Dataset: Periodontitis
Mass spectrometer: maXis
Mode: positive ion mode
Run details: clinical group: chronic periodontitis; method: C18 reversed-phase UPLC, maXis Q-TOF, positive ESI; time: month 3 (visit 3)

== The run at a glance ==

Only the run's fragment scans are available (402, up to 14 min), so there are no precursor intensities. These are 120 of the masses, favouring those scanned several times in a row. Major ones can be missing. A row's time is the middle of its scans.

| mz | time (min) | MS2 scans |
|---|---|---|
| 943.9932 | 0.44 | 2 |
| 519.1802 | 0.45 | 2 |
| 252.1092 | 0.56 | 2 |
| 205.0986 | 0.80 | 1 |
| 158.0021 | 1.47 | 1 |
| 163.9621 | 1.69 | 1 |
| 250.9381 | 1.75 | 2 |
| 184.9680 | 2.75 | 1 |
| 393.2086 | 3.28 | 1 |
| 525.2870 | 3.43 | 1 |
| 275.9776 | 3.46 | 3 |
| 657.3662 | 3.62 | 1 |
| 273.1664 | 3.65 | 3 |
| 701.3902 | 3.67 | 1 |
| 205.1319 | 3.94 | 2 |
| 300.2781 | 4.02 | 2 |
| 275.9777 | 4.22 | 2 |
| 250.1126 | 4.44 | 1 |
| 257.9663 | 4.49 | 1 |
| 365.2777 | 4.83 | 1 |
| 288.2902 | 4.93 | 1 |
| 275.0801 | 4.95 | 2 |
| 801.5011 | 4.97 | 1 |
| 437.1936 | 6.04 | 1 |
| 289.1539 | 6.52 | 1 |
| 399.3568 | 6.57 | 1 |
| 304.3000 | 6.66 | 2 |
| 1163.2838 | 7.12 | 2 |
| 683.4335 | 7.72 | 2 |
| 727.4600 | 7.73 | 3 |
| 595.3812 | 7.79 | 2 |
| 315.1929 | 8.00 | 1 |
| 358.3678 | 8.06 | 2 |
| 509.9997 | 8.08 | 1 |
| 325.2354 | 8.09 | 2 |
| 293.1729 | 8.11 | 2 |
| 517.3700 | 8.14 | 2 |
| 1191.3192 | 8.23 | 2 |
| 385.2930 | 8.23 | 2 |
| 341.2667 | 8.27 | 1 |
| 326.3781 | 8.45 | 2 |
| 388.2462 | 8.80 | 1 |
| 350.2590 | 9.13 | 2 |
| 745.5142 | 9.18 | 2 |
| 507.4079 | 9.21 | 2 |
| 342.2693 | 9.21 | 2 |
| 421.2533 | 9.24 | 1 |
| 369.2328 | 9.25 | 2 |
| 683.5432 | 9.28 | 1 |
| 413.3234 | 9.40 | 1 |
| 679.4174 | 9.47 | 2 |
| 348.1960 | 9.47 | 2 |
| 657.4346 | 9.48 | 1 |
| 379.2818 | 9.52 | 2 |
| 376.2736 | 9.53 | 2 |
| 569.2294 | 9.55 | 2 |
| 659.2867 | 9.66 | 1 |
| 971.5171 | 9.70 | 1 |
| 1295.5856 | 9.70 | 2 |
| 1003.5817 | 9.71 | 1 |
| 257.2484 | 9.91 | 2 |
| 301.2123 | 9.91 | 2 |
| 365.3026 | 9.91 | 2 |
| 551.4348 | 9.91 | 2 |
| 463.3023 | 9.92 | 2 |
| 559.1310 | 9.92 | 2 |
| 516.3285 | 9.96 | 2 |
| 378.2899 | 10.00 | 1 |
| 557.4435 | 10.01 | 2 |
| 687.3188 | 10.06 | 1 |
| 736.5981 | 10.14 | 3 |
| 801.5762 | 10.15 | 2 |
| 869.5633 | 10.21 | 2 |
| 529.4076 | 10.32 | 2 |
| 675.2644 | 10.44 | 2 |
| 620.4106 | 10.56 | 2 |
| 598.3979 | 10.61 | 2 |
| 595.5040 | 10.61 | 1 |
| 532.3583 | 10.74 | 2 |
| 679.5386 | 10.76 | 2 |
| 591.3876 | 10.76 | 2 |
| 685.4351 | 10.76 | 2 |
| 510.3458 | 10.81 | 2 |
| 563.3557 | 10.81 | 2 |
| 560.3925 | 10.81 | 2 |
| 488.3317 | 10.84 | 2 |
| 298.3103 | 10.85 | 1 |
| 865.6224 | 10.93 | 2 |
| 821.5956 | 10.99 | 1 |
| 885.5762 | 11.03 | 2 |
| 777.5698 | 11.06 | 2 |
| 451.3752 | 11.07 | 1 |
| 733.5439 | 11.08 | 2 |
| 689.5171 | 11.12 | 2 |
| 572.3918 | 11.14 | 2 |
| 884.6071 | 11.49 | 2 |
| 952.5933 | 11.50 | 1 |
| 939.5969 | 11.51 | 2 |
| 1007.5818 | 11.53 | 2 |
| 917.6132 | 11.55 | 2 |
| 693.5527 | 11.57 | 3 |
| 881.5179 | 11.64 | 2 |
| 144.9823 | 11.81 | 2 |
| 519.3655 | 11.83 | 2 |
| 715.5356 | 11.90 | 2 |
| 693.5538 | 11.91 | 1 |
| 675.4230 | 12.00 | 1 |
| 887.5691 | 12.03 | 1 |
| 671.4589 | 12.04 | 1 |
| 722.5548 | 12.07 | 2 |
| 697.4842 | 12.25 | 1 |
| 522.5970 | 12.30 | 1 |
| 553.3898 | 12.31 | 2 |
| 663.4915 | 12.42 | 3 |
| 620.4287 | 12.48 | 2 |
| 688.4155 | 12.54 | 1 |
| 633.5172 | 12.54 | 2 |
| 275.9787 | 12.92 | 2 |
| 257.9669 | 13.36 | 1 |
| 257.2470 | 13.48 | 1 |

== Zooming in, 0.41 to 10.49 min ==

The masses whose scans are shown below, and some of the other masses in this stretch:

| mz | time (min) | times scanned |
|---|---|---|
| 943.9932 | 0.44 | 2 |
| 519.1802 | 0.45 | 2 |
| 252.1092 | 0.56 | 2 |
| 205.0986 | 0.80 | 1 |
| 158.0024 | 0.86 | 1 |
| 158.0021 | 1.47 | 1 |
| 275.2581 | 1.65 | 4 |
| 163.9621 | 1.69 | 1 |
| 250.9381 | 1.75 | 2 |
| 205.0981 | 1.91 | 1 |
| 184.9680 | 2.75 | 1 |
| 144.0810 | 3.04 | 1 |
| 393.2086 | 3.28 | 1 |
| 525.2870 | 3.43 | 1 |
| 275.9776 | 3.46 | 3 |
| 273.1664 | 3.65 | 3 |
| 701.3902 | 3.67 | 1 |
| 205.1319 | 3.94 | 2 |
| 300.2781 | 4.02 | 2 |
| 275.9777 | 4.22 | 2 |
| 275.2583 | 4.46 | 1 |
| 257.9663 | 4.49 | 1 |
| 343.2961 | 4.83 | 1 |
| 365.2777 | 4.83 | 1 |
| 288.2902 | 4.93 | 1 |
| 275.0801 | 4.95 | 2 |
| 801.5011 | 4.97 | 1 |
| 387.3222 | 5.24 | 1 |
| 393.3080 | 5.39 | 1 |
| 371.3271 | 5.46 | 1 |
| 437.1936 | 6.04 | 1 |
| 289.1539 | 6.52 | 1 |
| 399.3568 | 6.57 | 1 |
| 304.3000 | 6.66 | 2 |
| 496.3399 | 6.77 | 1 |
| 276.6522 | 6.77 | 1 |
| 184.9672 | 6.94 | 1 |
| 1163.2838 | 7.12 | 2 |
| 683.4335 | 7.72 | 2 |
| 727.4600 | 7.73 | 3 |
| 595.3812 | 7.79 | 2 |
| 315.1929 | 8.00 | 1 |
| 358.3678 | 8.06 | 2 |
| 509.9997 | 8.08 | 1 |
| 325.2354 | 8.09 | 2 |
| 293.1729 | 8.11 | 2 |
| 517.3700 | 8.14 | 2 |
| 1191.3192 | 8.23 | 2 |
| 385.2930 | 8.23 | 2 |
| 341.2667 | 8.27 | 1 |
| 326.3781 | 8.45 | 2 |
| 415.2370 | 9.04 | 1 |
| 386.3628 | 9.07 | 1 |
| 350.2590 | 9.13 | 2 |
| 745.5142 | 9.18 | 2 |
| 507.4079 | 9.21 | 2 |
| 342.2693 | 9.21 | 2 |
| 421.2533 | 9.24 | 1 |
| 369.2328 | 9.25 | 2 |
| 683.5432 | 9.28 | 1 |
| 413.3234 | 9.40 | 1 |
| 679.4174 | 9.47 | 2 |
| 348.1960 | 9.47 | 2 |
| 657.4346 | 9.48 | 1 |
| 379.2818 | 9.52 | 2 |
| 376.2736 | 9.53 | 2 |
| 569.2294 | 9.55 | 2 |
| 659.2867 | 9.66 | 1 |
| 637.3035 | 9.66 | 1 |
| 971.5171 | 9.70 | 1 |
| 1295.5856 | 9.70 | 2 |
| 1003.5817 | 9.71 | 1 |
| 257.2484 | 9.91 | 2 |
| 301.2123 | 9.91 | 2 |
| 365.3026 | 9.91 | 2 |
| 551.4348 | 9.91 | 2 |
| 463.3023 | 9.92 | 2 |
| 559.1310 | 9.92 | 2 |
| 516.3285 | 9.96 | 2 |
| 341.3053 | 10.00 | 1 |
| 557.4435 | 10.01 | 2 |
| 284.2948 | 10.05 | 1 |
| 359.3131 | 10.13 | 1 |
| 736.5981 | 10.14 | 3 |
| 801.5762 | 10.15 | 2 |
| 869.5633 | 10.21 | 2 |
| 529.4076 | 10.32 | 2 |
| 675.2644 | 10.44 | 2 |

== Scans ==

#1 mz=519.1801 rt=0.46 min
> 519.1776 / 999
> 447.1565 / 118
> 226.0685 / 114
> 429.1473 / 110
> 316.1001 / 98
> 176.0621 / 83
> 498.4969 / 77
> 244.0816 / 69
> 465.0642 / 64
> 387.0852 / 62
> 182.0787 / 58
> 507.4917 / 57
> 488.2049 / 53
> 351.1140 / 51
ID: Ion formula probably C19H32N2NaO13+. A better scan would help confirm this.
Ranked candidates for C19H32N2O13 [M+Na]+: beta-MurNAc-(1->4)-GlcpNAc, CC(=O)NC1C(O)OC(CO)C(OC2OC(CO)C(O)C(OC(C)C(=O)O)C2NC(C)=O)C1O 0.19; (NAG)(NAM)-None, CC(=O)NC1C(OC2C(CO)OC(O)C(NC(C)=O)C2OC(C)C(=O)O)OC(CO)C(O)C1O 0.12; CC(=O)NC1C(OC(=O)C(C)OC2C(O)C(CO)OC(O)C2NC(C)=O)OC(CO)C(O)C1O 0.03; other 0.66
Assigned peaks: 519.1776: precursor; 447.1565: C16H28N2NaO11+ (C3H4O2 lost); 316.1001: C11H19NNaO8+; 226.0685: C8H13NNaO5+; 182.0787: C7H13NNaO3+

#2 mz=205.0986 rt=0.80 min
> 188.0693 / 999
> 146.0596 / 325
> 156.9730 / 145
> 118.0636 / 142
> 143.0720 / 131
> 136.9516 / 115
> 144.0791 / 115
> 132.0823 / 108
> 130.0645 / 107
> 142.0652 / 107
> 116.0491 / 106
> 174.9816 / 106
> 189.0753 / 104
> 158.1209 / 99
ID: C11H13N2O2+; most likely C11H12N2O2 as [M+H]+. No structure assigned.
Ranked candidates for C11H12N2O2 [M+H]+: Tryptophan, NC(Cc1c[nH]c2ccccc12)C(=O)O 0.25; other 0.75
Assigned peaks: 188.0693: C11H10NO2+ (NH3 lost); 146.0596: C9H8NO+ (C2H5NO lost); 142.0652: C10H8N+ (CH5NO2 lost); 132.0823: C9H10N+ (C2H3NO2 lost); 130.0645: C9H8N+ (C2H5NO2 lost); 118.0636: C8H8N+ (C3H5NO2 lost); 116.0491: C8H6N+ (C3H7NO2 lost)

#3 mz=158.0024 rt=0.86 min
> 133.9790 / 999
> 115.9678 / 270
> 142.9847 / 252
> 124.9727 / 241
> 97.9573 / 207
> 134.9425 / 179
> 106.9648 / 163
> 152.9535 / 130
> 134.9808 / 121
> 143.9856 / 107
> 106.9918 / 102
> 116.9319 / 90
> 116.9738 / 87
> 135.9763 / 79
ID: Likely inorganic or metal-containing ion.

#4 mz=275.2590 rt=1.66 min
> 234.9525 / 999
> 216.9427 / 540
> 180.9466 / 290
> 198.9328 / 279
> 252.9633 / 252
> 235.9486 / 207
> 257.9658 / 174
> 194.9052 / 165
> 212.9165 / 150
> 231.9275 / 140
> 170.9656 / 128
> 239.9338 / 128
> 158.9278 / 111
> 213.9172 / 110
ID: Ion formula probably C16H35O3+. This spectrum alone may not be enough to confirm it. Some main peaks are unassigned, so the spectrum may be mixed.

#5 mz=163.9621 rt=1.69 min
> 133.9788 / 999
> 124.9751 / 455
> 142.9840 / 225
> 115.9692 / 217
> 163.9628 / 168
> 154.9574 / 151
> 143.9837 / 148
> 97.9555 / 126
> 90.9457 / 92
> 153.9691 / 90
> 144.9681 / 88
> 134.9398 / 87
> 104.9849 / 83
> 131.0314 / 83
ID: Likely inorganic or metal-containing ion.

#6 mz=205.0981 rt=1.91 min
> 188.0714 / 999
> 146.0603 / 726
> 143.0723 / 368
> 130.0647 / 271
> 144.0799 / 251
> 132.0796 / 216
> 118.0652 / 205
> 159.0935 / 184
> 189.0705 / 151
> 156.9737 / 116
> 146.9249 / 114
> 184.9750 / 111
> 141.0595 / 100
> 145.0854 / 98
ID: Composition C11H13N2O2+; not identified further. Class: Carboxylic acids and derivatives.
Ranked candidates for C11H12N2O2 [M+H]+: Tryptophan, NC(Cc1c[nH]c2ccccc12)C(=O)O 0.34; 2-(1H-indol-3-ylmethylamino)acetic acid, O=C(O)CNCc1c[nH]c2ccccc12 0.04; other 0.62
Assigned peaks: 188.0714: C11H10NO2+ (NH3 lost); 159.0935: C10H11N2+ (CH2O2 lost); 146.0603: C9H8NO+ (C2H5NO lost); 144.0799: C10H10N+ (CH3NO2 lost); 132.0796: C9H10N+ (C2H3NO2 lost); 130.0647: C9H8N+ (C2H5NO2 lost); 118.0652: C8H8N+ (C3H5NO2 lost)

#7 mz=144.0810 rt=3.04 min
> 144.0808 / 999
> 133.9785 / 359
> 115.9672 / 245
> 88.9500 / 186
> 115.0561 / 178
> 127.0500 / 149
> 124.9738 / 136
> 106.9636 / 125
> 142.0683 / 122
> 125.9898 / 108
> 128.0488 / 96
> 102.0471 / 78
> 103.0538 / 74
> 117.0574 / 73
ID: Ion formula probably C10H10N+. This spectrum alone may not be enough to confirm it.

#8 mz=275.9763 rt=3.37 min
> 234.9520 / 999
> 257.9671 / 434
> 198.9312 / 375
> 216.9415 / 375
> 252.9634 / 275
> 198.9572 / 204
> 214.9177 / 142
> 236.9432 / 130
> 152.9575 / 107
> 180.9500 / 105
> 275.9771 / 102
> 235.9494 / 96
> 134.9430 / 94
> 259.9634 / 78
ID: Likely inorganic or metal-containing ion.

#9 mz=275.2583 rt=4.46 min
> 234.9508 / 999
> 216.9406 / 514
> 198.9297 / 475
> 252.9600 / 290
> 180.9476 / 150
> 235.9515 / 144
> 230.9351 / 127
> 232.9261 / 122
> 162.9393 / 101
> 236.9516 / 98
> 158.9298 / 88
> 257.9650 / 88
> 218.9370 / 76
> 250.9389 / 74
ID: Ion formula probably C16H35O3+. This spectrum alone may not be enough to confirm it. Some main peaks are unassigned, so the spectrum may be mixed.

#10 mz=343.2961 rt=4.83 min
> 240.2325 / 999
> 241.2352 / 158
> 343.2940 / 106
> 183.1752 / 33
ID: Composition C19H39N2O3+; not identified further. Class: Carboxylic acids and derivatives.
Assigned peaks: 343.2940: precursor; 240.2325: C15H30NO+

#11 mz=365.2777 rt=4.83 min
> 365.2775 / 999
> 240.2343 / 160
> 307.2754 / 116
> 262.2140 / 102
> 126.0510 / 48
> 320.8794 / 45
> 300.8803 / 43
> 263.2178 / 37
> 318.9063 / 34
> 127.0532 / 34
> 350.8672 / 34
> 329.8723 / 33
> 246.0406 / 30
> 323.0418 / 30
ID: Tentatively Lauramidopropyl betaine, CCCCCCCCCCCC(=O)NCCC[N+](C)(C)CC(=O)[O-] or a related isomer (C19H38N2O3, [M+Na]+).

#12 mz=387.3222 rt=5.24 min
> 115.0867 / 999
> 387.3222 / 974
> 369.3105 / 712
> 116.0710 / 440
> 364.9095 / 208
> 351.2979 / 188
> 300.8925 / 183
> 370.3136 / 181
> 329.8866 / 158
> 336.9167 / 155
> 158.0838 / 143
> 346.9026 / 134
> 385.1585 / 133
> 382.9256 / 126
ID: C21H43N2O4+; most likely C21H42N2O4 as [M+H]+. No structure assigned.
Assigned peaks: 387.3222: precursor; 369.3105: C21H41N2O3+ (H2O lost); 351.2979: C21H39N2O2+ (2 H2O lost); 116.0710: C5H10NO2+; 115.0867: C5H11N2O+

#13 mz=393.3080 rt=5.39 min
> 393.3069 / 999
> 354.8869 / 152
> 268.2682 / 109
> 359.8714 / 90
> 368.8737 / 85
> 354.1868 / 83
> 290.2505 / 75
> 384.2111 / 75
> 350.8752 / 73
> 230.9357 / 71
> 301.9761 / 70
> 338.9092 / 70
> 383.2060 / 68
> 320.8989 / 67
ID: Composition C21H42N2NaO3+; not identified further. Another ion of the same compound would help confirm this.

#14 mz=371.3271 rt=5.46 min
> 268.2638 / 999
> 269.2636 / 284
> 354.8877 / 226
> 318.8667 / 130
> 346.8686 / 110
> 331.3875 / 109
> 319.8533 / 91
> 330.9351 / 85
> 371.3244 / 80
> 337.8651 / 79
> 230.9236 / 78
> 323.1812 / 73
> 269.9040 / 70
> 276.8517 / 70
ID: Ion formula probably C21H43N2O3+. A better scan would help confirm this.
Assigned peaks: 371.3244: precursor; 268.2638: C17H34NO+

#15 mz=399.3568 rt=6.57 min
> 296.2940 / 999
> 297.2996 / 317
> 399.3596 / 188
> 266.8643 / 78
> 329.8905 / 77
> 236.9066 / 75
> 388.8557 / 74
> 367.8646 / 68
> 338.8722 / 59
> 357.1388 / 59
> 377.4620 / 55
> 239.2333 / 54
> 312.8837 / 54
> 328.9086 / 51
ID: C23H47N2O3+; most likely C23H46N2O3 as [M+H]+. No structure assigned. Class: Carboxylic acids and derivatives.
Ranked candidates for C23H46N2O3 [M+H]+: pendecamaine, CCCCCCCCCCCCCCCC(=O)NCCC[N+](C)(C)CC(=O)[O-] 0.49; other 0.51
Assigned peaks: 399.3596: precursor; 296.2940: C19H38NO+

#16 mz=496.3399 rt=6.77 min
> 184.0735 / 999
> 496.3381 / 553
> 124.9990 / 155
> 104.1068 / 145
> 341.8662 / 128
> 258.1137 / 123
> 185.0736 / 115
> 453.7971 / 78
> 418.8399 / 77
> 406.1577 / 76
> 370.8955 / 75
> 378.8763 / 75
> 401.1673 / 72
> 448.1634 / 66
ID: Lipid: LPC 16:0 (C24H50NO7P, [M+H]+). The spectrum gives chain length, not branching or attachment site.
Assigned peaks: 496.3381: precursor; 184.0735: C5H15NO4P+; 124.9990: C2H6O4P+; 104.1068: C5H14NO+

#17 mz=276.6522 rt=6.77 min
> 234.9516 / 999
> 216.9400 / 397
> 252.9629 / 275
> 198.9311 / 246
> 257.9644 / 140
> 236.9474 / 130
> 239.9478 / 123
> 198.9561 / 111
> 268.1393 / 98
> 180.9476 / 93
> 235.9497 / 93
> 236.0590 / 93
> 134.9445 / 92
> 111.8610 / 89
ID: Likely inorganic or metal-containing ion.

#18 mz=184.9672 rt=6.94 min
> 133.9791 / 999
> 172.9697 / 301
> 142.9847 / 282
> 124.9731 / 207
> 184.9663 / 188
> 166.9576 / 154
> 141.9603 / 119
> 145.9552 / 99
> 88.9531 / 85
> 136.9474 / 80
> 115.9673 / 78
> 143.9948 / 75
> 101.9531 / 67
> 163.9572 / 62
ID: Precursor loses H2O to 166.9576, HNCO to 141.9603. No confident formula. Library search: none.

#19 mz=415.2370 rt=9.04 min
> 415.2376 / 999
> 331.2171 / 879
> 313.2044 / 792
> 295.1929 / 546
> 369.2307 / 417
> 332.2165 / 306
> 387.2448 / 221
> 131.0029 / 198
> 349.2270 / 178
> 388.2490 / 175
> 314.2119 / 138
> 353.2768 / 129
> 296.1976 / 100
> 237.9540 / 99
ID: Precursor loses CO to 387.2448, CH2O2 to 369.2307. Formula candidates: C19H35N4O4S+, score 0.10. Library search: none.

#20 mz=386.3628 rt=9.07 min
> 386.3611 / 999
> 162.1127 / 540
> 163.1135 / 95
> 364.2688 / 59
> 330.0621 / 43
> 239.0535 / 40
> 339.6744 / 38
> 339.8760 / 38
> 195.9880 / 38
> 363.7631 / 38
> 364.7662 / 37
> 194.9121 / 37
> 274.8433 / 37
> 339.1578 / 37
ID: Ion formula probably C23H48NO3+. A better scan would help confirm this.
Assigned peaks: 386.3611: precursor; 162.1127: C7H16NO3+

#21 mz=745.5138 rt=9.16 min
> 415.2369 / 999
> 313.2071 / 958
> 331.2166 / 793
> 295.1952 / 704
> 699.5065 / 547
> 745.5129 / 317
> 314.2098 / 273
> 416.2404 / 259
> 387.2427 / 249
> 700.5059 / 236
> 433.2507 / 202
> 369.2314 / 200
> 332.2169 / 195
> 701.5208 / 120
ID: Precursor loses CO2 to 701.5208, CH2O2 to 699.5065. Formula candidates: C46H69N2O6+, score 0.13. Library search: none.

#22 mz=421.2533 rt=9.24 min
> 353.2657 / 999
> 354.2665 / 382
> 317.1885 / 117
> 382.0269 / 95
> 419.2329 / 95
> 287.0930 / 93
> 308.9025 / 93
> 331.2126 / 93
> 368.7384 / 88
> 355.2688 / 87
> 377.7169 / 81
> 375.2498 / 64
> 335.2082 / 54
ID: Formula candidates: C23H37N2O3S+, score 0.34. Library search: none.

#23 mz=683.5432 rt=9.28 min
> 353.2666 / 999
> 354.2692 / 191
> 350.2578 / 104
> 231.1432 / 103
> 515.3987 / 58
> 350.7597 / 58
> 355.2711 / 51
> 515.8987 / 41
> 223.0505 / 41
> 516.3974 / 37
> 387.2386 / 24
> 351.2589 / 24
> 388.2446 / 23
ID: Composition C38H76NaO8+; not identified further.

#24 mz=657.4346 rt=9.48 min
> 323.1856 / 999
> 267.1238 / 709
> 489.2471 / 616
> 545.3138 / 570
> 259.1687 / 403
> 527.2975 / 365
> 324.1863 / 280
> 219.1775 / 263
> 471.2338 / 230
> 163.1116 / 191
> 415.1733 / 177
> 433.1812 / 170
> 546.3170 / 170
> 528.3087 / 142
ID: [M+H]+ of C39H60O8; best candidate, uncertain: CC(C)(C)c1cc(CCC(=O)OCC(CO)(CO)COC(=O)CCc2cc(C(C)(C)C)c(O)c(C(C)(C)C)c2)cc(C(C)(C)C)c1O. Class: Benzene and substituted derivatives.
Ranked candidates for C39H60O8 [M+H]+: CC(C)(C)c1cc(CCC(=O)OCC(CO)(CO)COC(=O)CCc2cc(C(C)(C)C)c(O)c(C(C)(C)C)c2)cc(C(C)(C)C)c1O 0.58; CC(C)(C)c1cc(CCC(=O)OCC(C)(COC(=O)CCc2cc(C(C)(C)C)c(O)c(C(C)(C)C)c2)C(O)O)cc(C(C)(C)C)c1O 0.04; other 0.38
Assigned peaks: 545.3138: C31H45O8+; 527.2975: C31H43O7+; 489.2471: C27H37O8+; 471.2338: C27H35O7+; 415.1733: C23H27O7+; 323.1856: C18H27O5+; 267.1238: C14H19O5+; 259.1687: C17H23O2+; 163.1116: C11H15O+

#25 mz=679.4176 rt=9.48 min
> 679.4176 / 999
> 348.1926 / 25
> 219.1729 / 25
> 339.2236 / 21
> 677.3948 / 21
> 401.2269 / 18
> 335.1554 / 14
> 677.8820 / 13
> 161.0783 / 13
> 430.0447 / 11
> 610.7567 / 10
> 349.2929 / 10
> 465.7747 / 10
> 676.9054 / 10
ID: Elutes with scan 24, and together they fit one molecule, C39H60O8, as [M+H]+ there and [M+Na]+ here. So this ion is probably C39H60NaO8+.

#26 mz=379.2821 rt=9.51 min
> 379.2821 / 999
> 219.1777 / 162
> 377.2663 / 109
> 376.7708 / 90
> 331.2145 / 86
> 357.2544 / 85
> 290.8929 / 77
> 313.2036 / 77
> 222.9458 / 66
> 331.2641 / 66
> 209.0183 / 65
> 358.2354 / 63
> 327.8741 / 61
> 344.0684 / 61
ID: Composition C21H40NaO4+; not identified further. Another ion of the same compound would help confirm this.

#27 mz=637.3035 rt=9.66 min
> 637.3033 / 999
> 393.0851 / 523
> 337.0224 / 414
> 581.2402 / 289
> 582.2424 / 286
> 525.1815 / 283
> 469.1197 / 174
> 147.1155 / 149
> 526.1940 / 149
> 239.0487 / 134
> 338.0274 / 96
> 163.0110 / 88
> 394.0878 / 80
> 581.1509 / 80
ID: Ion formula probably C33H51O8P2+.
Ranked candidates for C33H50O8P2 [M+H]+: CC(C)(C)c1ccc(OP2(=O)OCC3(CO2)COP(=O)(Oc2ccc(C(C)(C)C)cc2C(C)(C)C)OC3)c(C(C)(C)C)c1 0.47; other 0.53
Assigned peaks: 637.3033: precursor; 581.2402: C29H43O8P2+ (C4H8 lost); 525.1815: C25H35O8P2+; 469.1197: C21H27O8P2+; 393.0851: C15H23O8P2+; 147.1155: C11H15+

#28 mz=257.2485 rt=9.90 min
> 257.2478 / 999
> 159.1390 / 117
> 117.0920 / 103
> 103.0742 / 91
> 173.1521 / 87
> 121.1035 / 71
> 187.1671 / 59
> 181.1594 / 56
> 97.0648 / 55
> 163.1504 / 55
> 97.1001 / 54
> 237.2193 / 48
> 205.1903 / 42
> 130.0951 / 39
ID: Ion formula probably C16H33O2+.

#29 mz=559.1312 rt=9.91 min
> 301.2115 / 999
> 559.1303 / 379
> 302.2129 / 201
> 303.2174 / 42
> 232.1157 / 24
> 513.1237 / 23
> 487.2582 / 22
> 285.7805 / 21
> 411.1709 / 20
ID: Formula candidates: C22H38BrCl2N2O5+, score 0.22. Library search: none.

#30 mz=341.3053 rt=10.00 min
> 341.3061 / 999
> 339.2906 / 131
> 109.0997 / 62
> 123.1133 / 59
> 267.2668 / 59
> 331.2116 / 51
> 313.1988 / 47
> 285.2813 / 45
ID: Ion formula probably C21H41O3+.

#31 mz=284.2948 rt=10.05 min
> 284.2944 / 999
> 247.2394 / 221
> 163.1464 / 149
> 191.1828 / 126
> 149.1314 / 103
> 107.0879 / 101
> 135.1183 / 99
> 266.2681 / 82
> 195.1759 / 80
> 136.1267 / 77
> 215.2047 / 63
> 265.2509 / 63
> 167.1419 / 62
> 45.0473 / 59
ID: Ion formula probably C18H38NO+.

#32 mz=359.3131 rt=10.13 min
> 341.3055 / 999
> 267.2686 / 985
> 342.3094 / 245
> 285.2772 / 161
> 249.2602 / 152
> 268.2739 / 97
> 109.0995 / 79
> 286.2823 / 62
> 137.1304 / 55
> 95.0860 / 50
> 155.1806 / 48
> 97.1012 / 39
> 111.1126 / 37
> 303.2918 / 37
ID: Likely the lipid MG 18:0 (C21H42O4, [M+H]+).
Assigned peaks: 341.3055: C21H41O3+ (H2O lost); 285.2772: C18H37O2+ (C3H6O2 lost); 267.2686: C18H35O+ (C3H8O3 lost); 249.2602: C18H33+; 155.1806: C11H23+; 109.0995: C8H13+; 95.0860: C7H11+

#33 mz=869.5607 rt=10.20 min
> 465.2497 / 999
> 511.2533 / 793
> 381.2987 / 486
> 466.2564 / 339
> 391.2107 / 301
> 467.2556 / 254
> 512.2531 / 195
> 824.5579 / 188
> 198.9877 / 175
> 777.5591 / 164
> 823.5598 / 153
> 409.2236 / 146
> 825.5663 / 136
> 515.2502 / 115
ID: Precursor loses CO2 to 825.5663, CH2O2 to 823.5598. No confident formula. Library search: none.

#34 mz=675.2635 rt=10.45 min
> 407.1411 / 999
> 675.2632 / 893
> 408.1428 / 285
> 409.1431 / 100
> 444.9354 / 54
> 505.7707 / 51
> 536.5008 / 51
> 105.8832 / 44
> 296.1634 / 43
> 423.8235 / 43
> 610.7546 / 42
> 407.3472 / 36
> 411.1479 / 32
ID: Formula candidates: C27H48O17P+, score 0.14. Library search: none.

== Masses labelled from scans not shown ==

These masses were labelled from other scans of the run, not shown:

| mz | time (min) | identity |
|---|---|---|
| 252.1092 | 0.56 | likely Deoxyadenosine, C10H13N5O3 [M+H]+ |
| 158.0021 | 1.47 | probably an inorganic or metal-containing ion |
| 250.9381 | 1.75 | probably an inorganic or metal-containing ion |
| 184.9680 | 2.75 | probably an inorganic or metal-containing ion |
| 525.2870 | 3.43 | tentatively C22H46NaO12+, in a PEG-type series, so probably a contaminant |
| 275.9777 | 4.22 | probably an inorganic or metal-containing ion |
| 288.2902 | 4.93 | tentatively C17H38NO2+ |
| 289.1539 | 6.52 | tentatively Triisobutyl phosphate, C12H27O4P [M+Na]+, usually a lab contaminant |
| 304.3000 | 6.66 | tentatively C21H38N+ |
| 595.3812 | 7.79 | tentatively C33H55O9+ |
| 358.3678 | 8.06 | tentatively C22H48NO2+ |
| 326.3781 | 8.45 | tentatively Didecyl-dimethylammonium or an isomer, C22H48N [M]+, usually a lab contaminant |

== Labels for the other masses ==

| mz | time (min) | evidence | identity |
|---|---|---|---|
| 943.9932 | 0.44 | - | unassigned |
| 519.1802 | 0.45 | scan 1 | tentatively C19H32N2NaO13+ |
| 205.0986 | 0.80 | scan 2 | probably C11H12N2O2 [M+H]+ |
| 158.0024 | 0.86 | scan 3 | probably an inorganic or metal-containing ion |
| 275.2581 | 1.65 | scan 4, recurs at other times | tentatively C16H35O3+ (the spectrum may be mixed) (perhaps background, or a peak's tail) |
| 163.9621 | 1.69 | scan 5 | probably an inorganic or metal-containing ion |
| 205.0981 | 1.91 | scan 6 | C11H13N2O2+ |
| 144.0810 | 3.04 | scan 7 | tentatively C10H10N+ |
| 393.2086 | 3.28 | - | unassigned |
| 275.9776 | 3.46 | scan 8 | probably an inorganic or metal-containing ion |
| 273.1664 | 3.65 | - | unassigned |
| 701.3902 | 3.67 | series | likely a PEG-type polymer or detergent, one of a series with steps of C2H4O |
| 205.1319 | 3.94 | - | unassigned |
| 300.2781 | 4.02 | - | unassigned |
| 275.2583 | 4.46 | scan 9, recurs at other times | tentatively C16H35O3+ (the spectrum may be mixed) (perhaps background, or a peak's tail) |
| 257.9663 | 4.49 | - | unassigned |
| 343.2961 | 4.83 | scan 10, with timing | probably [M+H]+ of the molecule that gives 365.2777 (tentatively Lauramidopropyl betaine or an isomer), usually a lab contaminant |
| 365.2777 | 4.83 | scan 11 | tentatively Lauramidopropyl betaine or an isomer, C19H38N2O3 [M+Na]+, usually a lab contaminant |
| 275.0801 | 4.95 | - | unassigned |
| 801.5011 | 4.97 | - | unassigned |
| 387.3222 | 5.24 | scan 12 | probably C21H42N2O4 [M+H]+ |
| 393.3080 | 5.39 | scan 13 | probably C21H42N2NaO3+ |
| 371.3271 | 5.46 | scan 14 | tentatively C21H43N2O3+ |
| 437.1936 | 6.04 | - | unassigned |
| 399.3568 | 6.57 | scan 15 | probably C23H46N2O3 [M+H]+ |
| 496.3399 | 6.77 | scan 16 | LPC 16:0, C24H50NO7P [M+H]+ |
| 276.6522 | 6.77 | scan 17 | probably an inorganic or metal-containing ion |
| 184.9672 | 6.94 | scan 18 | unassigned |
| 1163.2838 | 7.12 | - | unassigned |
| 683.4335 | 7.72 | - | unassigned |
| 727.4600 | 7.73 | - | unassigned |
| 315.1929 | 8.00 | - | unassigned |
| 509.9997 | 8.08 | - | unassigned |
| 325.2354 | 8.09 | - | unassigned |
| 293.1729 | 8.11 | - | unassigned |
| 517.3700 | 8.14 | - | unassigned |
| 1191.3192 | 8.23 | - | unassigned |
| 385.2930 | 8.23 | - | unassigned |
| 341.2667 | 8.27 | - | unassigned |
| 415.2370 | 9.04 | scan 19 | unassigned |
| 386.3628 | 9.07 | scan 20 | tentatively C23H48NO3+ |
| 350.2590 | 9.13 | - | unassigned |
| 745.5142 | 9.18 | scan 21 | unassigned |
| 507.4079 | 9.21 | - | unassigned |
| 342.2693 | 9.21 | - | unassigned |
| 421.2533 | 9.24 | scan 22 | unassigned |
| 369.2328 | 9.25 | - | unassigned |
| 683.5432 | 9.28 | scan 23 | C38H76NaO8+ |
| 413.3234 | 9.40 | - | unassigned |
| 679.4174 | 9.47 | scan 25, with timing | probably [M+Na]+ of the molecule that gives 657.4346 (C39H60O8), usually a lab contaminant |
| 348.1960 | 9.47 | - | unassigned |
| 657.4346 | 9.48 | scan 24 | tentatively CC(C)(C)c1cc(CCC(=O)OCC(CO)(CO)COC(=O)CCc2cc(C(C)(C)C)c(O)c(C(C)(C)C)c2)cc(C(C)(C)C)c1O, C39H60O8 [M+H]+, usually a lab contaminant |
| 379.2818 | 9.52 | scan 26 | probably C21H40NaO4+ |
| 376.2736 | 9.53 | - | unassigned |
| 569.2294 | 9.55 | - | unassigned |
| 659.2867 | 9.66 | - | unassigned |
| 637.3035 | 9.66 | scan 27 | tentatively C33H51O8P2+ |
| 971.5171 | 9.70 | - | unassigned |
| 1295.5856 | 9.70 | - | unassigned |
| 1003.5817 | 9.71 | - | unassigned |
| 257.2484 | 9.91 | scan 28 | tentatively C16H33O2+ |
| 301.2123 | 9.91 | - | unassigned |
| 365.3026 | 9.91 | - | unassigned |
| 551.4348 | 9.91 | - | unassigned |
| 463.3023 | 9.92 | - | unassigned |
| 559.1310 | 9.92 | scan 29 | unassigned |
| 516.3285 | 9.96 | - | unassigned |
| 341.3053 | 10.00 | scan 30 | tentatively C21H41O3+ |
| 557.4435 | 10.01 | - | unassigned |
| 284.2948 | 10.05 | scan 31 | tentatively C18H38NO+ |
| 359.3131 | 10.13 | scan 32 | likely MG 18:0, C21H42O4 [M+H]+ |
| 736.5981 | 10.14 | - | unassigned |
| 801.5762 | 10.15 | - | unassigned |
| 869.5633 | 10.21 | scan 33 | unassigned |
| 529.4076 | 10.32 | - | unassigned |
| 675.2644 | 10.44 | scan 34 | unassigned |

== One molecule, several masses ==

- At 4.83 min, 2 masses probably come from one molecule, tentatively Lauramidopropyl betaine or an isomer (C19H38N2O3), usually a lab contaminant: 365.2777 [M+Na]+ and 343.2961 [M+H]+.
- At 9.48 min, 2 masses probably come from one molecule, tentatively CC(C)(C)c1cc(CCC(=O)OCC(CO)(CO)COC(=O)CCc2cc(C(C)(C)C)c(O)c(C(C)(C)C)c2)cc(C(C)(C)C)c1O (C39H60O8), usually a lab contaminant: 657.4346 [M+H]+ and 679.4174 [M+Na]+.